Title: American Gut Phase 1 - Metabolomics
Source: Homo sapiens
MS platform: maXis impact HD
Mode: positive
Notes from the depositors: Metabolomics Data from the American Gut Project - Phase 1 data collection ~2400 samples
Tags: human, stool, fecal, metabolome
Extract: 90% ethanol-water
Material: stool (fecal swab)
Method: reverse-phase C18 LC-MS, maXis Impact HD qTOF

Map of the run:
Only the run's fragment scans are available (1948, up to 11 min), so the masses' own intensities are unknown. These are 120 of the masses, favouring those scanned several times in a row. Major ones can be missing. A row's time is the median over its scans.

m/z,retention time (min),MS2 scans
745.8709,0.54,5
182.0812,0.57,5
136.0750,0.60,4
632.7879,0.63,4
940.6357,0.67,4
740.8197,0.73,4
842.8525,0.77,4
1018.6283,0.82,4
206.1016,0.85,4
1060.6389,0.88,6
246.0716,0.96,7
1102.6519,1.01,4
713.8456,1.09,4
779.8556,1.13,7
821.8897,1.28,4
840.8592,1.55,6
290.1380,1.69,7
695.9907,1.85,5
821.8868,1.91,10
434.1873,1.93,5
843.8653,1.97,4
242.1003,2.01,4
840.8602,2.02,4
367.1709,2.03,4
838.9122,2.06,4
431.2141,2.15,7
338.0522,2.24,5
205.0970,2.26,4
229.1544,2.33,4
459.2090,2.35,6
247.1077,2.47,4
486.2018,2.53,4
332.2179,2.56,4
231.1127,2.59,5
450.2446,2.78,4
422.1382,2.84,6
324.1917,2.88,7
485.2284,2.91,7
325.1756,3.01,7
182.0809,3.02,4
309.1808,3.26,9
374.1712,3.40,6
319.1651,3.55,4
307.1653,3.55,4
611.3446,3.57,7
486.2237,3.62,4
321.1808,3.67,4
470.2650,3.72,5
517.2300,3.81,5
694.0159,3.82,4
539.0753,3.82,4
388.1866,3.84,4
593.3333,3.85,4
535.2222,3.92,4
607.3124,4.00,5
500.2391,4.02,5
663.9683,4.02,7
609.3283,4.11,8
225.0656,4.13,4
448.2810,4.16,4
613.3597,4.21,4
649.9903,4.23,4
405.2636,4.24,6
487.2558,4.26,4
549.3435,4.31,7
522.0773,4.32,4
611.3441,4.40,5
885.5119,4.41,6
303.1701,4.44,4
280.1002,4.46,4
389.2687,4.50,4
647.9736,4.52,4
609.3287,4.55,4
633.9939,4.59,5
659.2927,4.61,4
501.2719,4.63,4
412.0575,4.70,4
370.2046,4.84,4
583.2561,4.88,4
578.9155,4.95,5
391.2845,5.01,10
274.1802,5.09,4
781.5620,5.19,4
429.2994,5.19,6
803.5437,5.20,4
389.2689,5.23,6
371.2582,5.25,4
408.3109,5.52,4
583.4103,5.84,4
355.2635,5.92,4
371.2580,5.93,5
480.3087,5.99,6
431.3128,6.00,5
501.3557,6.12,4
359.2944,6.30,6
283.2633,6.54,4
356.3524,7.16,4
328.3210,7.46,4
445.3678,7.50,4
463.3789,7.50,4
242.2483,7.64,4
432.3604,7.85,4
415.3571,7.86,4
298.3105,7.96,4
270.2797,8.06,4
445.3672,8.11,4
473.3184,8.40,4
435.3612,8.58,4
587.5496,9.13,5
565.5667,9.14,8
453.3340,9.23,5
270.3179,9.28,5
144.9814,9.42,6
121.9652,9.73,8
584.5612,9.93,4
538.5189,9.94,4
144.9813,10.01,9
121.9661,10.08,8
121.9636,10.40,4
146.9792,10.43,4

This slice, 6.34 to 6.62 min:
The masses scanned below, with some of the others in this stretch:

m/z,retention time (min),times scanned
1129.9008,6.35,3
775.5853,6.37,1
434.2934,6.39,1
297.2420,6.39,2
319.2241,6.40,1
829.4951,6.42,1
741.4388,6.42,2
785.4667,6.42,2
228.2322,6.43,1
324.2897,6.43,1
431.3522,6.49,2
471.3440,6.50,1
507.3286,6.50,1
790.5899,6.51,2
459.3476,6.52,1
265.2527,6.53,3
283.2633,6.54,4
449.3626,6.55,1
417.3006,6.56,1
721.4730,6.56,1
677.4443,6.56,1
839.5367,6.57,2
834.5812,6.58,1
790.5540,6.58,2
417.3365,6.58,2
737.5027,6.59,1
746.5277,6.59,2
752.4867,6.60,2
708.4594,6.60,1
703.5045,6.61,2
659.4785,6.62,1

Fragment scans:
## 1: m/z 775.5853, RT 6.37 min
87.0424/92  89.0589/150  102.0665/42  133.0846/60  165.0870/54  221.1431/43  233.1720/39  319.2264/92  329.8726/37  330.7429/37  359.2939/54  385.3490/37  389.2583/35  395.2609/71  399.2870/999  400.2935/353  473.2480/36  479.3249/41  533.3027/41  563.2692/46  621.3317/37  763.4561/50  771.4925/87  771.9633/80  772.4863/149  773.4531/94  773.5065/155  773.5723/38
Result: Tentative composition C48H80NaO6+.
Fragment ions:
  400.2935 = C24H41NaO3+•
  359.2939 = C24H39O2+
  319.2264 = C20H31O3+

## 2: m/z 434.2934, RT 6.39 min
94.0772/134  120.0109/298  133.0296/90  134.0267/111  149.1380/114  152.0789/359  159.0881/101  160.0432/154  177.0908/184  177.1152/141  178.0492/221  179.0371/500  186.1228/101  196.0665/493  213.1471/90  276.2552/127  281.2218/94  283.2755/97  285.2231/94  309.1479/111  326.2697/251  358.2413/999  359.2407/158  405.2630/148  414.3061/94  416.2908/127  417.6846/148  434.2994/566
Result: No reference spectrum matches. Formula: undetermined.

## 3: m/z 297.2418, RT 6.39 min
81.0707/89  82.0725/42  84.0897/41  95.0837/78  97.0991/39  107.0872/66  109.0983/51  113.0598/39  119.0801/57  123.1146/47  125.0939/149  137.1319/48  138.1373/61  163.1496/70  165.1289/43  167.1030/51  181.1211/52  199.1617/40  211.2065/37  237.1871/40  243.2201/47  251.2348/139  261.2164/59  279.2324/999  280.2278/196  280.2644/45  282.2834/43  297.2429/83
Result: The ion is C18H33O3+.
Fragment ions:
  297.2429 = C18H33O3+ (precursor)
  279.2324 = C18H31O2+ (loss of H2O)
  181.1211 = C11H17O2+ (loss of C7H16O)
  137.1319 = C10H17+ (loss of C8H16O3)

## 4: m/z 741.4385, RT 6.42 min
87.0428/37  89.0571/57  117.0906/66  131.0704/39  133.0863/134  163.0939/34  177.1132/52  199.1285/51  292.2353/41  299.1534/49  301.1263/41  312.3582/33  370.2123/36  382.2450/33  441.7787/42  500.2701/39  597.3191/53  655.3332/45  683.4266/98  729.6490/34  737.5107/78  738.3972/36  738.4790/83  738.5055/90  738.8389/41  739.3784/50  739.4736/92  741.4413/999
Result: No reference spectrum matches. Formula: undetermined. By mass alone: 133.0863 C6H13O3+, 131.0704 C6H11O3+, 117.0906 C6H13O2+.

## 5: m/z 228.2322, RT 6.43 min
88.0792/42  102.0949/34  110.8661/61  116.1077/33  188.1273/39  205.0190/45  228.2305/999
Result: Tentative composition C14H30NO+.

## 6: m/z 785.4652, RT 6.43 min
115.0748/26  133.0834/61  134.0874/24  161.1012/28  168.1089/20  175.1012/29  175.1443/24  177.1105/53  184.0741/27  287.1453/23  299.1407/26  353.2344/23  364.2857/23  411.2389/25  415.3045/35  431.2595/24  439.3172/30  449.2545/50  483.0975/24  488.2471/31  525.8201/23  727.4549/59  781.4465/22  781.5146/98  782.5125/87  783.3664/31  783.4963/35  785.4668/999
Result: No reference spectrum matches. Formula: undetermined.

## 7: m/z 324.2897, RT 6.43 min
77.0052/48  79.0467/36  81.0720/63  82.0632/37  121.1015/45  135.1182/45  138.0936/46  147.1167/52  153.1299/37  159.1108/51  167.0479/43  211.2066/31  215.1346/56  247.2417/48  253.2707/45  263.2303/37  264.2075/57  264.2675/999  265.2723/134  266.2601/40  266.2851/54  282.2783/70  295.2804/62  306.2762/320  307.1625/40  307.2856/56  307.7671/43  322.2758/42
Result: The ion is C20H38NO2+. A better scan would help confirm this.
Fragment ions:
  282.2783 = C18H36NO+ (loss of C2H2O)
  264.2675 = C18H34N+ (loss of C2H4O2)
  247.2417 = C18H31+ (loss of C2H7NO2)
  147.1167 = C11H15+
  121.1015 = C9H13+

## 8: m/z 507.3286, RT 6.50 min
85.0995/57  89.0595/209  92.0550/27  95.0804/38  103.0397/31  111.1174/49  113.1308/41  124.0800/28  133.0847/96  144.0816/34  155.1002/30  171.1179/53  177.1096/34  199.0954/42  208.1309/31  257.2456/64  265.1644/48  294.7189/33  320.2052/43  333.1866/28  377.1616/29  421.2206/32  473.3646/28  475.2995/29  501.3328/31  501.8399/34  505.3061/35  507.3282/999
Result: Tentative composition C27H48NaO7+. Another ion of the same compound would help confirm this.

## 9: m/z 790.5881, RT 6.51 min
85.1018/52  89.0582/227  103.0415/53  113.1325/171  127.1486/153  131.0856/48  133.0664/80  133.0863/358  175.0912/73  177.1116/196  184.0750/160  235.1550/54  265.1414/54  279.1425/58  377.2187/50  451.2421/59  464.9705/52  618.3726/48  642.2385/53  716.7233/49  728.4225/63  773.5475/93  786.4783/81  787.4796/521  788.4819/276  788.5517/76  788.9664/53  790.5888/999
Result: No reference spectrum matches. Formula: undetermined. By mass alone: 131.0856 C10H11+, 113.1325 C8H17+.

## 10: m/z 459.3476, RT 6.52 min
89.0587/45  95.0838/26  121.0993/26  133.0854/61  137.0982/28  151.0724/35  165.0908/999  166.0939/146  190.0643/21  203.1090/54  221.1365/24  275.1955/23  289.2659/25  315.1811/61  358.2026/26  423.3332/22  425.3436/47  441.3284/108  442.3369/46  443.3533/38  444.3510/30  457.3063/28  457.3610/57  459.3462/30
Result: Likely formula C29H46O4 ([M+H]+, ion C29H47O4+). Likely class: Prenol lipids. A better scan would help confirm this.
Fragment ions:
  459.3462 = C29H47O4+ (precursor)
  165.0908 = C10H13O2+

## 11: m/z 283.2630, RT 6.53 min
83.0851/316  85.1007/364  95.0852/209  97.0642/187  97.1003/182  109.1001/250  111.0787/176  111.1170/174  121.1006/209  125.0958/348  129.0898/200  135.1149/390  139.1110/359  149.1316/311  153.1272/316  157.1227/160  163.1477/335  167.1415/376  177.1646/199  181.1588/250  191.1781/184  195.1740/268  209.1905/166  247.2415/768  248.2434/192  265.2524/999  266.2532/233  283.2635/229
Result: The ion is C18H35O2+.
Fragment ions:
  283.2635 = C18H35O2+ (precursor)
  265.2524 = C18H33O+ (loss of H2O)
  247.2415 = C18H31+ (loss of 2 H2O)
  195.1740 = C13H23O+ (loss of C5H12O)
  181.1588 = C12H21O+ (loss of C6H14O)
  157.1227 = C9H17O2+ (loss of C9H18)
  153.1272 = C10H17O+ (loss of C8H18O)
  149.1316 = C11H17+
  139.1110 = C9H15O+ (loss of C9H20O)
  129.0898 = C7H13O2+ (loss of C11H22)
  125.0958 = C8H13O+ (loss of C10H22O)
  121.1006 = C9H13+
  111.1170 = C8H15+ (loss of C10H20O2)
  109.1001 = C8H13+ (loss of C10H22O2)
  97.1003 = C7H13+ (loss of C11H22O2)
  97.0642 = C6H9O+ (loss of C12H26O)
  95.0852 = C7H11+ (loss of C11H24O2)
  85.1007 = C6H13+ (loss of C12H22O2)
  83.0851 = C6H11+

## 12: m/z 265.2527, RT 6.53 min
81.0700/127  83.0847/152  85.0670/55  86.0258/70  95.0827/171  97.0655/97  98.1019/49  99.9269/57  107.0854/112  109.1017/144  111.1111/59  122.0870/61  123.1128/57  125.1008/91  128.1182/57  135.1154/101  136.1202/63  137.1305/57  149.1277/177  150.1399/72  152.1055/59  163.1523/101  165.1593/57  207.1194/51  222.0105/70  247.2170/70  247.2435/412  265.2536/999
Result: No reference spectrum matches. Formula: undetermined. By mass alone: 107.0854 C8H11+, 83.0847 C6H11+, 81.0700 C6H9+.

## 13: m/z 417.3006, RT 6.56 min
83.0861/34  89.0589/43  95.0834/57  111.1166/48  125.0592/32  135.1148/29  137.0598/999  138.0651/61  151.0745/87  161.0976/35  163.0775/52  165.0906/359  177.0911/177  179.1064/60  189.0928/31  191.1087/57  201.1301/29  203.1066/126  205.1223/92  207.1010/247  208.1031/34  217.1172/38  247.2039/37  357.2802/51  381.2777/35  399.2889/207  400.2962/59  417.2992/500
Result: Tentative composition C26H41O4+.
Fragment ions:
  417.2992 = C26H41O4+ (precursor)
  399.2889 = C26H39O3+ (loss of H2O)
  207.1010 = C12H15O3+
  205.1223 = C13H17O2+
  203.1066 = C13H15O2+
  179.1064 = C11H15O2+
  177.0911 = C11H13O2+
  165.0906 = C10H13O2+
  151.0745 = C9H11O2+
  137.0598 = C8H9O2+
  111.1166 = C8H15+

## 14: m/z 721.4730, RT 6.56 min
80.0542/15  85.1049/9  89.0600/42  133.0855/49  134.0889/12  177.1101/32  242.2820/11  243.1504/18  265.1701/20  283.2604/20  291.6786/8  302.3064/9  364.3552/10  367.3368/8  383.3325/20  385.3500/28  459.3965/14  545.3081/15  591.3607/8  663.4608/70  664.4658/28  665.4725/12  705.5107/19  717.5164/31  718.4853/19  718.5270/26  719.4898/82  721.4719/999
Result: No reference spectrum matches. Formula: undetermined. By mass alone: 133.0855 C6H13O3+, 89.0600 C4H9O2+.

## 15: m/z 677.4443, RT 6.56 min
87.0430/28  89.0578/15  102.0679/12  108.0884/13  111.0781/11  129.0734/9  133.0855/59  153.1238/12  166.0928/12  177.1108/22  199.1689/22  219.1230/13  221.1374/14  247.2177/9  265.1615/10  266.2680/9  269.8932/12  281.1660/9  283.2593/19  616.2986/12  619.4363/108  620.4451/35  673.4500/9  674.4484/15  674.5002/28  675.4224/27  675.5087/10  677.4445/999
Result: Tentative composition C33H66NaO12+.
Fragment ions:
  677.4445 = C33H66NaO12+ (precursor)
  619.4363 = C31H64NaO10+ (loss of C2H2O2)
  221.1374 = C10H21O5+
  219.1230 = C10H19O5+
  199.1689 = C12H23O2+
  177.1108 = C8H17O4+
  153.1238 = C8H18NaO+
  133.0855 = C6H13O3+
  111.0781 = C5H12NaO+
  87.0430 = C4H7O2+

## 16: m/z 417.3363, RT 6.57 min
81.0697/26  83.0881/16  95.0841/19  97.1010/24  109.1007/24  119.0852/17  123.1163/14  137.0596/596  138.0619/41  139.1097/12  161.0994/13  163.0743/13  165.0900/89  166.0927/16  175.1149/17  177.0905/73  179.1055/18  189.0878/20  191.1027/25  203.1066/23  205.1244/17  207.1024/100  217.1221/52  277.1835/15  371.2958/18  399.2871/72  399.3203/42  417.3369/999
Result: The ion is C27H45O3+.
Fragment ions:
  417.3369 = C27H45O3+ (precursor)
  217.1221 = C14H17O2+
  177.0905 = C11H13O2+
  165.0900 = C10H13O2+
  137.0596 = C8H9O2+
  109.1007 = C8H13+
  97.1010 = C7H13+
  81.0697 = C6H9+

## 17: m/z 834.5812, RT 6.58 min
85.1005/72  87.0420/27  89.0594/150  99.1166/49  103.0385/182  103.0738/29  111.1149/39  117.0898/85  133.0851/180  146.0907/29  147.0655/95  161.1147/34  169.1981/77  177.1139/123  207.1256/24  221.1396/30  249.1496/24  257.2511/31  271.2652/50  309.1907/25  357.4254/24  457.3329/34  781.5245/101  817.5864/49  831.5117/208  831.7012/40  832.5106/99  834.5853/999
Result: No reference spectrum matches. Formula: undetermined. By mass alone: 103.0385 C4H7O3+, 99.1166 C7H15+, 89.0594 C4H9O2+, 85.1005 C6H13+.

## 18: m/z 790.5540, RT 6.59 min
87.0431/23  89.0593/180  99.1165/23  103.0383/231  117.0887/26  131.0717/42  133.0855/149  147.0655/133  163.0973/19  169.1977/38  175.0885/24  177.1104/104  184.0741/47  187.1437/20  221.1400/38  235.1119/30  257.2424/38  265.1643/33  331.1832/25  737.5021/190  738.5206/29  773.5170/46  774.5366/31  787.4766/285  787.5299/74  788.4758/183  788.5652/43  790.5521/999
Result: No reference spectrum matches. Formula: undetermined. By mass alone: 163.0973 C8H11N4+, 133.0855 C6H13O3+, 103.0383 C4H7O3+, 99.1165 C7H15+, 89.0593 C4H9O2+, 87.0431 C4H7O2+.

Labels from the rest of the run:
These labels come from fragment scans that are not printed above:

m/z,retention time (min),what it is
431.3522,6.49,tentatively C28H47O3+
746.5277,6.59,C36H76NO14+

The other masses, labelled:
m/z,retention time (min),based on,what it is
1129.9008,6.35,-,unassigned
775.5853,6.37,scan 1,tentatively C48H80NaO6+
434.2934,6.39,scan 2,unassigned
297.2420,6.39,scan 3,C18H33O3+
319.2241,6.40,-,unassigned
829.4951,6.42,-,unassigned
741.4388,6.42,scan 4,unassigned
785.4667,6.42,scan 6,unassigned
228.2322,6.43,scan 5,tentatively C14H30NO+
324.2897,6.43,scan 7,probably C20H38NO2+
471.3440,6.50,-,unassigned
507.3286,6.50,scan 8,tentatively C27H48NaO7+
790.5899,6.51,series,"probably a PEG-type polymer or detergent, in a series 44.026 Da apart in neutral mass"
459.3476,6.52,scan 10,probably C29H46O4 [M+H]+
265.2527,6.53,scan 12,unassigned
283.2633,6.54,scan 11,C18H35O2+
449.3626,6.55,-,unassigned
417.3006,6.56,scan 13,tentatively C26H41O4+
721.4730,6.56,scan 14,unassigned
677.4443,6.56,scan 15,tentatively C33H66NaO12+
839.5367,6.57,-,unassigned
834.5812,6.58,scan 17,unassigned
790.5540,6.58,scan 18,unassigned
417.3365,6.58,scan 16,C27H45O3+
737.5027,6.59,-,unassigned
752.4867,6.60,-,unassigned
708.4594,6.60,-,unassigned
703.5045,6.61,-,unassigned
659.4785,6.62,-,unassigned